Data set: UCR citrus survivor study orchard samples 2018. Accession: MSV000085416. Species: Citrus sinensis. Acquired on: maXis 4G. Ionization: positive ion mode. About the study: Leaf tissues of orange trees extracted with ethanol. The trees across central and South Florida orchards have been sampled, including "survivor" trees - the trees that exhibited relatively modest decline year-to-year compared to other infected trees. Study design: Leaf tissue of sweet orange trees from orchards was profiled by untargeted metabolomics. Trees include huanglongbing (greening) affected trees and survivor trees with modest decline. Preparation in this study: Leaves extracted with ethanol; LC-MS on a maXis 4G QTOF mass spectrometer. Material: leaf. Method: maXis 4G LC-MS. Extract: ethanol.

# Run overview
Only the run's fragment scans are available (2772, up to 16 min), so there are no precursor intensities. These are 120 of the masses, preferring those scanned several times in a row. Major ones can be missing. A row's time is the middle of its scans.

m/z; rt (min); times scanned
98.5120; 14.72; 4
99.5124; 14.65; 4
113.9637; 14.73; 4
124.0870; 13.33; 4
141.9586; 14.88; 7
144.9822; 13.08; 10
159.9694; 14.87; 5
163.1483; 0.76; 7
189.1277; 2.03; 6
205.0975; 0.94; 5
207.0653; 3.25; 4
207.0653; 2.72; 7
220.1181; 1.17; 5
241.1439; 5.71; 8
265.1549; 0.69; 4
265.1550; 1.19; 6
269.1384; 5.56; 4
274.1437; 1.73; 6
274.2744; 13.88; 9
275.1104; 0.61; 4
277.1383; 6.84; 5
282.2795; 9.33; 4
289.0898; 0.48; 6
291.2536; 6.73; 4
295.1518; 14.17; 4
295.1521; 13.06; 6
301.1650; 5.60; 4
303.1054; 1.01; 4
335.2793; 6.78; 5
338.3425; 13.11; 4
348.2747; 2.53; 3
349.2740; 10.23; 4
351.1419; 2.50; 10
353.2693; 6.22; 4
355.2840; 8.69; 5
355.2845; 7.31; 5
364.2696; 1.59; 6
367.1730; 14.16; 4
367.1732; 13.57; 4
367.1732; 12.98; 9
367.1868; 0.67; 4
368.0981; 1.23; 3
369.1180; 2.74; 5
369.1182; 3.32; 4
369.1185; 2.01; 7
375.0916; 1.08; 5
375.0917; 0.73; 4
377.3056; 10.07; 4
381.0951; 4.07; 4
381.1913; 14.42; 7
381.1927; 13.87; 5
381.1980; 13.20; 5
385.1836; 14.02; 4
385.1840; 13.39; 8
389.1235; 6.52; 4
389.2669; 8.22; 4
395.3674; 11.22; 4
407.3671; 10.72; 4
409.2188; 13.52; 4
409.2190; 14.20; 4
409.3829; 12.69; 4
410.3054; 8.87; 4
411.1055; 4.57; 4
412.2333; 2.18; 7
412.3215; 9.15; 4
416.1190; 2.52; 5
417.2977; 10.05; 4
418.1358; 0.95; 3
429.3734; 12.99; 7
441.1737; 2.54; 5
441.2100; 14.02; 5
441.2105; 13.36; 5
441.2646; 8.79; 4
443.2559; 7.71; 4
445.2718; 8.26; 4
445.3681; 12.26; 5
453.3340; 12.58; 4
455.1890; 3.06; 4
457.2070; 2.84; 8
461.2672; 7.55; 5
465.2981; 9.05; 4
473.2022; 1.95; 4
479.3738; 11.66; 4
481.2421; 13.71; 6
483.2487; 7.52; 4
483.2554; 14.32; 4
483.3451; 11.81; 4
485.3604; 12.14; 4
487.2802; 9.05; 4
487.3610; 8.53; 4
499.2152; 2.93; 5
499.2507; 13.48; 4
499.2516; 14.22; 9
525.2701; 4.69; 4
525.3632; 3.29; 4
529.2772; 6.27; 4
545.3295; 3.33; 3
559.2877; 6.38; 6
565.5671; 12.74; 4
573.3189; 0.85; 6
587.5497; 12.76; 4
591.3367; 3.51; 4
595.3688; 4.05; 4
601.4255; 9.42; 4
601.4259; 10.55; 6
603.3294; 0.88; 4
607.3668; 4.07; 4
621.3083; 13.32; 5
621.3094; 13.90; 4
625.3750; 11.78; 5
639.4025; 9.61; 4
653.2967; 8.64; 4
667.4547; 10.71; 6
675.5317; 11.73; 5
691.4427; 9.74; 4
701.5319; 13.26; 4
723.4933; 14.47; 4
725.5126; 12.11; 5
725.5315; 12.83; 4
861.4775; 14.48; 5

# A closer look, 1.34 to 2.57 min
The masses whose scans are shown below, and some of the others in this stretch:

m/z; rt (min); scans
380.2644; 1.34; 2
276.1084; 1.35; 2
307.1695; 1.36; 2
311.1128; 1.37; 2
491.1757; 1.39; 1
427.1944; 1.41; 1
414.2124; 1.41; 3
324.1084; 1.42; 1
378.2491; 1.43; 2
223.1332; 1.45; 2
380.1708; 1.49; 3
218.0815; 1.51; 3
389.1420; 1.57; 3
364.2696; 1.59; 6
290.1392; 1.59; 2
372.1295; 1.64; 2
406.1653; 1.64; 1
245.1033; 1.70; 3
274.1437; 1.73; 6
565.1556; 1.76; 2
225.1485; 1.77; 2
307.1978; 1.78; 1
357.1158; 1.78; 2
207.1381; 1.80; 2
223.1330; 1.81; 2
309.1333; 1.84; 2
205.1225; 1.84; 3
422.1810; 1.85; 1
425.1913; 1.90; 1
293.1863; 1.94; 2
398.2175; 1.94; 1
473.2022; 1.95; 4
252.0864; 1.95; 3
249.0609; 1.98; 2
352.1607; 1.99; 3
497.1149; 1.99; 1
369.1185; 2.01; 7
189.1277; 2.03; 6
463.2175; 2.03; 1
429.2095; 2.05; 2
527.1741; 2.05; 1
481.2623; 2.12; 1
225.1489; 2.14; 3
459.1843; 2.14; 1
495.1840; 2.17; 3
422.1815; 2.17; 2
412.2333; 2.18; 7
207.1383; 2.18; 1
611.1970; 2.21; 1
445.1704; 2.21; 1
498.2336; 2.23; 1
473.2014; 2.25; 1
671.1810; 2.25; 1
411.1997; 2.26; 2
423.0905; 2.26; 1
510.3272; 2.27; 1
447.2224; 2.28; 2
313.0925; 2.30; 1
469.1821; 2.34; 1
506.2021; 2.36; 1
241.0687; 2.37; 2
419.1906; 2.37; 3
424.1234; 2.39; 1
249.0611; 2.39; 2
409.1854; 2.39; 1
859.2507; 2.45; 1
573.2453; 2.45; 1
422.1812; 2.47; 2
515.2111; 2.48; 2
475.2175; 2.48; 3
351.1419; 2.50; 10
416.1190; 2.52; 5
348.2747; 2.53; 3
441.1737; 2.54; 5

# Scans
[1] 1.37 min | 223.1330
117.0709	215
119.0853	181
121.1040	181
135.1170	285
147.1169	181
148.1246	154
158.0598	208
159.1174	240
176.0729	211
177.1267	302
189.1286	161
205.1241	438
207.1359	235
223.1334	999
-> Composition C13H19O3+; not identified further.

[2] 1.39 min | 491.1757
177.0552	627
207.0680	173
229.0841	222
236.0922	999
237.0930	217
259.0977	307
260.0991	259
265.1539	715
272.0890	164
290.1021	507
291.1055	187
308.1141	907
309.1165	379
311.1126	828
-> Neutral losses: C6H12O6 to 311.1126. Formula: undetermined. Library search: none.

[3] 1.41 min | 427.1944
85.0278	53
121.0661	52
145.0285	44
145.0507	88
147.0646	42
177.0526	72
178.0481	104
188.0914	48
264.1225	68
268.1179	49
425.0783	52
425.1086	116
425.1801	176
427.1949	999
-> Small ions: 145.0507 C7H5N4+, 85.0278 C4H5O2+. Formula: undetermined. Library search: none.

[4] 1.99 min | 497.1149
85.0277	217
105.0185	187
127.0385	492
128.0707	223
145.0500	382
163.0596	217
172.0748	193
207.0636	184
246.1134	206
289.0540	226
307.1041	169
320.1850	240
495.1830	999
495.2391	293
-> Small ions: 128.0707 C6H10NO2+, 105.0185 C3H5O4+. Formula: undetermined. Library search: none.

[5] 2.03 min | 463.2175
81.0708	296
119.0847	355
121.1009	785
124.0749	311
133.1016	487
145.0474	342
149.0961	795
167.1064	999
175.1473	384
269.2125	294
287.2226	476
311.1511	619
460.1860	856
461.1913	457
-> Tentative composition C21H35O11+. Estimated probability 0.63.
Annotated peaks: m/z 287.2226 C16H31O4+ loss of C5H4O7; m/z 175.1473 C13H19+; m/z 167.1064 C10H15O2+; m/z 149.0961 C10H13O+; m/z 133.1016 C10H13+; m/z 121.1009 C9H13+; m/z 119.0847 C9H11+; m/z 81.0708 C6H9+

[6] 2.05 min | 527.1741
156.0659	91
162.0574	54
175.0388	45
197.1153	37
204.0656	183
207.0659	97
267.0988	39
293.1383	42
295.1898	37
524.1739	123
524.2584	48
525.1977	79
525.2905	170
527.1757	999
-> Composition C22H32NaO13+; not identified further. This ion alone may not settle the call.

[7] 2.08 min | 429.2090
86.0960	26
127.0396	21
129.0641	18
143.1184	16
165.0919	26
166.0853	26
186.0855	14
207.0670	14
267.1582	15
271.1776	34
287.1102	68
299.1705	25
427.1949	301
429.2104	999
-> Small ions: 143.1184 C7H15N2O+, 86.0960 C5H12N+. Formula: undetermined. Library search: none.

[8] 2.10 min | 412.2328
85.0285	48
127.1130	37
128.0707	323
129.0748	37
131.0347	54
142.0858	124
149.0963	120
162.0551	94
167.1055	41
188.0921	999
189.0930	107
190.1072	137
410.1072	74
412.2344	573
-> Tentative composition C21H34NO7+. A better scan would help confirm this. Estimated probability 0.61.
Annotated peaks: m/z 412.2344 C21H34NO7+ (precursor); m/z 190.1072 C8H16NO4+; m/z 188.0921 C8H14NO4+; m/z 162.0551 C9H8NO2+; m/z 149.0963 C10H13O+; m/z 142.0858 C7H12NO2+; m/z 131.0347 C5H7O4+; m/z 128.0707 C6H10NO2+; m/z 85.0285 C4H5O2+

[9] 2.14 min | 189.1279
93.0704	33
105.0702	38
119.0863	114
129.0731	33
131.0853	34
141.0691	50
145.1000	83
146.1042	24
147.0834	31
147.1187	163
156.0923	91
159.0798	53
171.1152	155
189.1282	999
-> Composition C13H17O+; not identified further. A better scan would help confirm this.

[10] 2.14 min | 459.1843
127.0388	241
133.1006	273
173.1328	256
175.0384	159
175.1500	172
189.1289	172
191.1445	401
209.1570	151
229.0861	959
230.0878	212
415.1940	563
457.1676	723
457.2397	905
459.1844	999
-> Neutral losses: CO2 to 415.1940. Small ions: 173.1328 C13H17+, 133.1006 C10H13+, 127.0388 C6H7O3+. Formula: undetermined. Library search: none.

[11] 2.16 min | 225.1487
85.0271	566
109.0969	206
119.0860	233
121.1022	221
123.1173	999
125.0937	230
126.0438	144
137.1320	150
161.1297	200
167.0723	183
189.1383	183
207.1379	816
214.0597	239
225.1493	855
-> Composition C13H21O3+; not identified further.

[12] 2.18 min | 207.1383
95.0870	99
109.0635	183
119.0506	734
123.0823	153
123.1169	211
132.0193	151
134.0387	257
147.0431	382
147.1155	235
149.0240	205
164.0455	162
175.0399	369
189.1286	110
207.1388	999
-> Tentative composition C13H19O2+.

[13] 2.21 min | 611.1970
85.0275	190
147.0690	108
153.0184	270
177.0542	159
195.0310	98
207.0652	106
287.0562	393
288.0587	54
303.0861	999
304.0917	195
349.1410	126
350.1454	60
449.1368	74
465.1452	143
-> Likely Hesperidin, COc1ccc(C2CC(=O)c3c(O)cc(OC4OC(COC5OC(C)C(O)C(O)C5O)C(O)C(O)C4O)cc3O2)cc1O or a close isomer (C28H34O15, [M+H]+). Estimated probability 0.86. Class: Flavonoids. A better scan would help confirm this.
Candidates for C28H34O15 [M+H]+, with the chance of each: Hesperidin, COc1ccc(C2CC(=O)c3c(O)cc(OC4OC(COC5OC(C)C(O)C(O)C5O)C(O)C(O)C4O)cc3O2)cc1O (28%); Clematin, COc1cc(C2CC(=O)c3c(O)cc(OC4OC(COC5OC(C)C(O)C(O)C5O)C(O)C(O)C4O)cc3O2)ccc1O (9%); Neohesperidin, COc1ccc(C2CC(=O)c3c(O)cc(OC4OC(CO)C(O)C(O)C4OC4OC(C)C(O)C(O)C4O)cc3O2)cc1O (8%); COc1cc(O)cc(C2CC(=O)c3c(O)cc(OC4OC(CO)C(O)C(O)C4OC4OC(C)C(O)C(O)C4O)cc3O2)c1 (6%); COc1ccc(C2CC(=O)c3c(O)cc(OC4OC(C)C(O)C(O)C4OC4OC(CO)C(O)C(O)C4O)cc3O2)cc1O (6%); not listed (43%)
Annotated peaks: m/z 303.0861 C16H15O6+; m/z 207.0652 C11H11O4+; m/z 177.0542 C10H9O3+; m/z 153.0184 C7H5O4+; m/z 85.0275 C4H5O2+

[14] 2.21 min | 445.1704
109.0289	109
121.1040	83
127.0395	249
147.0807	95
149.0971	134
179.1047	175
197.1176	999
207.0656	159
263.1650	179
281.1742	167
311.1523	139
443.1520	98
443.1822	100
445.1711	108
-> Likely formula C20H28O11 ([M+H]+, ion C20H29O11+). Estimated probability 0.78.
Annotated peaks: m/z 445.1711 C20H29O11+ (precursor); m/z 281.1742 C16H25O4+ loss of C4H4O7; m/z 263.1650 C16H23O3+ loss of C4H6O8; m/z 207.0656 C11H11O4+; m/z 197.1176 C11H17O3+; m/z 147.0807 C10H11O+; m/z 127.0395 C6H7O3+; m/z 109.0289 C6H5O2+

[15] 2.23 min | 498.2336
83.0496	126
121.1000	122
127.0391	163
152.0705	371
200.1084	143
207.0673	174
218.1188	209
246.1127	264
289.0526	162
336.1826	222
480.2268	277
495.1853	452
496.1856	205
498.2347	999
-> Tentative composition C24H36NO10+. A better scan would help confirm this.

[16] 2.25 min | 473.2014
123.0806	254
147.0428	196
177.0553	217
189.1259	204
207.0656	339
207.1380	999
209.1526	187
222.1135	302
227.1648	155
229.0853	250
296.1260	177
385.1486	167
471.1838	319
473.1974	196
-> Tentative composition C22H33O11+. Estimated probability 0.65.
Annotated peaks: m/z 473.1974 C22H33O11+ (precursor); m/z 385.1486 C18H25O9+ loss of C4H8O2; m/z 296.1260 C15H20O6+•; m/z 229.0853 C14H13O3+; m/z 227.1648 C13H23O3+; m/z 209.1526 C13H21O2+; m/z 207.1380 C13H19O2+; m/z 207.0656 C11H11O4+; m/z 177.0553 C10H9O3+; m/z 123.0806 C8H11O+

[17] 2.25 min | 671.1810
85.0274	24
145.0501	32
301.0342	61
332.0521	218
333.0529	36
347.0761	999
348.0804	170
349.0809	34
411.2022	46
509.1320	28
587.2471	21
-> Likely formula C29H34O18 ([M+H]+, ion C29H35O18+). Estimated probability 0.97. Class: Flavonoids.
Candidates for C29H34O18 [M+H]+, with the chance of each: COc1cc(-c2oc3cc(O)c(OC)c(O)c3c(=O)c2OC2OC(COC3OC(CO)C(O)C(O)C3O)C(O)C(O)C2O)ccc1O (8%); Limocitrin 3-O-sophoroside, COc1cc(-c2oc3c(OC)c(O)cc(O)c3c(=O)c2OC2OC(CO)C(O)C(O)C2OC2OC(CO)C(O)C(O)C2O)ccc1O (3%); COc1cc(-c2oc3c(OC)c(O)cc(O)c3c(=O)c2OC2OC(COC3OC(CO)C(O)C(O)C3O)C(O)C(O)C2O)ccc1O (in silico) (3%); not listed (86%)
Annotated peaks: m/z 411.2022 C21H31O8+; m/z 347.0761 C17H15O8+; m/z 332.0521 C16H12O8+•; m/z 301.0342 C15H9O7+

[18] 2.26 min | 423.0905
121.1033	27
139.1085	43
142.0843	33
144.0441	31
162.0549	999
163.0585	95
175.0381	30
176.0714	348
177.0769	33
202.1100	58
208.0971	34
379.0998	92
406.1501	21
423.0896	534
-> Composition C17H20NaO11+; not identified further. A better scan would help confirm this. Much of the strong signal is not assigned to this ion.

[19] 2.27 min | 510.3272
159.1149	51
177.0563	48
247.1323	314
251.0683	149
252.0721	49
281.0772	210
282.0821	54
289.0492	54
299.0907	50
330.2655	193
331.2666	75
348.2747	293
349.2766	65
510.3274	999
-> Composition C24H48NO10+; not identified further. A better scan would help confirm this.

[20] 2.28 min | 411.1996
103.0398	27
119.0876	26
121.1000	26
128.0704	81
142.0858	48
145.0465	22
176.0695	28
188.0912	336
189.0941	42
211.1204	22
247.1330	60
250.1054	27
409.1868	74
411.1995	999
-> Small ions: 142.0858 C7H12NO2+, 128.0704 C6H10NO2+. Formula: undetermined. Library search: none.

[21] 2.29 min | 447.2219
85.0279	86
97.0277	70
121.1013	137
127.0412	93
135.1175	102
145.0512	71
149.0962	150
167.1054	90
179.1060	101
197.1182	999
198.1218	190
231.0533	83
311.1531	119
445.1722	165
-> Tentative composition C21H35O10+. A better scan would help confirm this.

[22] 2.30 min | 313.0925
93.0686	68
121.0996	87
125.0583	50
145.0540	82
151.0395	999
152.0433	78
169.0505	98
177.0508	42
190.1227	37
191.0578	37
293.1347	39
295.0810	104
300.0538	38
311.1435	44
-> Tentative composition C14H17O8+. Estimated probability 0.60.
Annotated peaks: m/z 295.0810 C14H15O7+ loss of H2O; m/z 169.0505 C8H9O4+ loss of C6H8O4; m/z 151.0395 C8H7O3+ loss of C6H10O5

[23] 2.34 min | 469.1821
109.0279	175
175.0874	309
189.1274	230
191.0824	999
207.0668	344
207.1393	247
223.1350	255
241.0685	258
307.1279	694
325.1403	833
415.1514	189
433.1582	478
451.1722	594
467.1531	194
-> Neutral losses: H2O to 451.1722, C6H10O5 to 307.1279. Formula: undetermined. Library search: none.

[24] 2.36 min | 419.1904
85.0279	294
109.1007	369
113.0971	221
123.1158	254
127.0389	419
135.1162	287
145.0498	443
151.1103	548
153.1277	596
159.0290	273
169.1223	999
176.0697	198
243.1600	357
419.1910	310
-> Tentative composition C19H31O10+. A better scan would help confirm this. Estimated probability 0.68.
Annotated peaks: m/z 419.1910 C19H31O10+ (precursor); m/z 243.1600 C13H23O4+ loss of C6H8O6; m/z 169.1223 C10H17O2+; m/z 159.0290 C6H7O5+; m/z 153.1277 C10H17O+; m/z 145.0498 C6H9O4+; m/z 135.1162 C10H15+; m/z 127.0389 C6H7O3+; m/z 123.1158 C9H15+; m/z 109.1007 C8H13+; m/z 85.0279 C4H5O2+

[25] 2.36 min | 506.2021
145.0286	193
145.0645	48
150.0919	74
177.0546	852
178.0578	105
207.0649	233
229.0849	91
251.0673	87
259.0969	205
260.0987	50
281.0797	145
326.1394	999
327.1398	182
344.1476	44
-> Tentative composition C25H32NO10+. Estimated probability 0.82.
Annotated peaks: m/z 326.1394 C19H20NO4+ loss of C6H12O6; m/z 281.0797 C17H13O4+; m/z 259.0969 C15H15O4+; m/z 229.0849 C14H13O3+; m/z 207.0649 C11H11O4+; m/z 177.0546 C10H9O3+; m/z 150.0919 C9H12NO+; m/z 145.0645 C10H9O+; m/z 145.0286 C9H5O2+

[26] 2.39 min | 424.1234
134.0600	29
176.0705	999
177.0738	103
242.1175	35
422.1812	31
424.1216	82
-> Likely formula C19H21NO10 ([M+H]+, ion C19H22NO10+). Estimated probability 0.82.
Candidates for C19H21NO10 [M+H]+, with the chance of each: Cn1c(=O)cc(OC2OC(COC(=O)CC(=O)O)C(O)C(O)C2O)c2ccccc21 (in silico) (14%); not listed (86%)
Annotated peaks: m/z 424.1216 C19H22NO10+ (precursor); m/z 176.0705 C10H10NO2+

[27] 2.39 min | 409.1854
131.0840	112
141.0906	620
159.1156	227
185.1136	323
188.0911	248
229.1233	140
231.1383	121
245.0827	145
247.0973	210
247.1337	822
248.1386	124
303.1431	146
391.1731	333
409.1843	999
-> Likely formula C21H28O8 ([M+H]+, ion C21H29O8+).

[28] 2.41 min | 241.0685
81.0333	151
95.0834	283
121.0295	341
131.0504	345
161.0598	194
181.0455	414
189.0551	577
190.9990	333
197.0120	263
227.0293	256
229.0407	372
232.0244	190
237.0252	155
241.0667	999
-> Tentative composition C9H14NaO6+. A better scan would help confirm this. Much of the strong signal is not assigned to this ion.

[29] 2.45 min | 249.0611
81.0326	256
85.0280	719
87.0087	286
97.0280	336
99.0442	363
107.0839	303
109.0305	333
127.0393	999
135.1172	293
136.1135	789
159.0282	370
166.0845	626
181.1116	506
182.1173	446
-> Tentative composition C9H13O8+. Much of the strong signal is not assigned to this ion.

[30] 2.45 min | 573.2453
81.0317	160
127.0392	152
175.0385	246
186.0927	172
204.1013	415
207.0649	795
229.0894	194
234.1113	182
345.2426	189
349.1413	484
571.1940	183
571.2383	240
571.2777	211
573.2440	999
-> Tentative composition C29H37N2O10+. A better scan would help confirm this. Estimated probability 0.72.
Annotated peaks: m/z 573.2440 C29H37N2O10+ (precursor); m/z 345.2426 C22H33O3+; m/z 229.0894 C17H11N+•; m/z 207.0649 C11H11O4+; m/z 204.1013 C12H14NO2+; m/z 175.0385 C10H7O3+; m/z 127.0392 C6H7O3+

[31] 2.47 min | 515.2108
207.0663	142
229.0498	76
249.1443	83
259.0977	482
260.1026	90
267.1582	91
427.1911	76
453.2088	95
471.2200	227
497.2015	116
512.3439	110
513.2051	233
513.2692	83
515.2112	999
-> Tentative composition C22H36NaO12+.

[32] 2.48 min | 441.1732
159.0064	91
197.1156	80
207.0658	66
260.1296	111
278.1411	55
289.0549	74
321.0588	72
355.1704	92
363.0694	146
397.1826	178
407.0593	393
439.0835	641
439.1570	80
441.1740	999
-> Likely formula C19H30O10 ([M+Na]+, ion C19H30NaO10+). Much of the strong signal is not assigned to this ion.

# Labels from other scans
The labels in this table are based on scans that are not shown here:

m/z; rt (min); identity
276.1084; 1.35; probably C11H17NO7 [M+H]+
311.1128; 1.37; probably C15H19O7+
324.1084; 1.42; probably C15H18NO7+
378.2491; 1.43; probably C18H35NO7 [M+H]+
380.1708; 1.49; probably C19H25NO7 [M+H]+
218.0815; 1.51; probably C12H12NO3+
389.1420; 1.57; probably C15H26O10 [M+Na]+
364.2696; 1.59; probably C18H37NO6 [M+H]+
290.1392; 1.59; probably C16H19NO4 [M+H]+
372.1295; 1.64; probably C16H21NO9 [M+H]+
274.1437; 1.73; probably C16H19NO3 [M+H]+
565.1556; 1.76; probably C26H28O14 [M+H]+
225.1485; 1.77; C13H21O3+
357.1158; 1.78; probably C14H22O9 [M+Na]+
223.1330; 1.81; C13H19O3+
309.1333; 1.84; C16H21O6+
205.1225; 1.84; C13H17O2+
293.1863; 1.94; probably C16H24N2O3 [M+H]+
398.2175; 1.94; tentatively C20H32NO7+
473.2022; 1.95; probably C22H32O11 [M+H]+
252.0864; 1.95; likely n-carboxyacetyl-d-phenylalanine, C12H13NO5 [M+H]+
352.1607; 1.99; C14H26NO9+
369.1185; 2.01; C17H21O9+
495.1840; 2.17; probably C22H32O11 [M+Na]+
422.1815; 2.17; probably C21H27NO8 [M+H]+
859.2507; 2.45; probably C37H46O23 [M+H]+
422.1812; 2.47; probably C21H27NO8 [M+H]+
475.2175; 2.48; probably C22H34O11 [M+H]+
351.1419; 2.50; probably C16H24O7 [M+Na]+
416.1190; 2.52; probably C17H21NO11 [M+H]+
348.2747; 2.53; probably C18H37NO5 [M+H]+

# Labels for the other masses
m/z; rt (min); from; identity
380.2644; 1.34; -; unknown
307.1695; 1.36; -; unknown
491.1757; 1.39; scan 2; unknown
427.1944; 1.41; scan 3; unknown
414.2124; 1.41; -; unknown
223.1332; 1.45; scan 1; probably C13H19O3+
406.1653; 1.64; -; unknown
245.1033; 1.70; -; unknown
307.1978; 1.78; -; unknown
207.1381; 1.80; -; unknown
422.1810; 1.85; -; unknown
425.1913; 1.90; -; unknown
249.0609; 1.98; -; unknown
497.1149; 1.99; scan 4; unknown
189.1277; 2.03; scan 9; probably C13H17O+
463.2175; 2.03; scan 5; tentatively C21H35O11+
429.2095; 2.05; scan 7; unknown
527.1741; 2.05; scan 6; probably C22H32NaO13+
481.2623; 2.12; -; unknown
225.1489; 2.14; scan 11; probably C13H21O3+
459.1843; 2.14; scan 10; unknown
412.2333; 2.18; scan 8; tentatively C21H34NO7+
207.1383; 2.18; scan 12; tentatively C13H19O2+
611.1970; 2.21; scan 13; likely Hesperidin or an isomer, C28H34O15 [M+H]+
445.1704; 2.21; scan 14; probably C20H28O11 [M+H]+
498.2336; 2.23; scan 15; tentatively C24H36NO10+
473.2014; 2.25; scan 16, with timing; probably [M+H]+ of the molecule that gives 495.1840 (C22H32O11)
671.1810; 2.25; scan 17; probably C29H34O18 [M+H]+
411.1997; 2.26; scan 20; unknown
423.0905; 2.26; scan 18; probably C17H20NaO11+ (the spectrum may be mixed)
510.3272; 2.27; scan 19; probably C24H48NO10+
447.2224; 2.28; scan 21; tentatively C21H35O10+
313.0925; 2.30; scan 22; tentatively C14H17O8+
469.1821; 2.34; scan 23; unknown
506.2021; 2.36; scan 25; tentatively C25H32NO10+
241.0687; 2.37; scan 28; tentatively C9H14NaO6+ (the spectrum may be mixed)
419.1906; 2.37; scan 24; tentatively C19H31O10+
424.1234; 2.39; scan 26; probably C19H21NO10 [M+H]+
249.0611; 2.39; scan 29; tentatively C9H13O8+ (the spectrum may be mixed)
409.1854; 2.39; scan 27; probably C21H28O8 [M+H]+
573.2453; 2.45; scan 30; tentatively C29H37N2O10+
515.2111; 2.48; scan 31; tentatively C22H36NaO12+
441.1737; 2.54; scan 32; probably C19H30O10 [M+Na]+ (the spectrum may be mixed)

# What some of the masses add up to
- At 2.17 min, 2 masses probably come from one molecule, C22H32O11: 495.1840 [M+Na]+ and 473.2014 [M+H]+.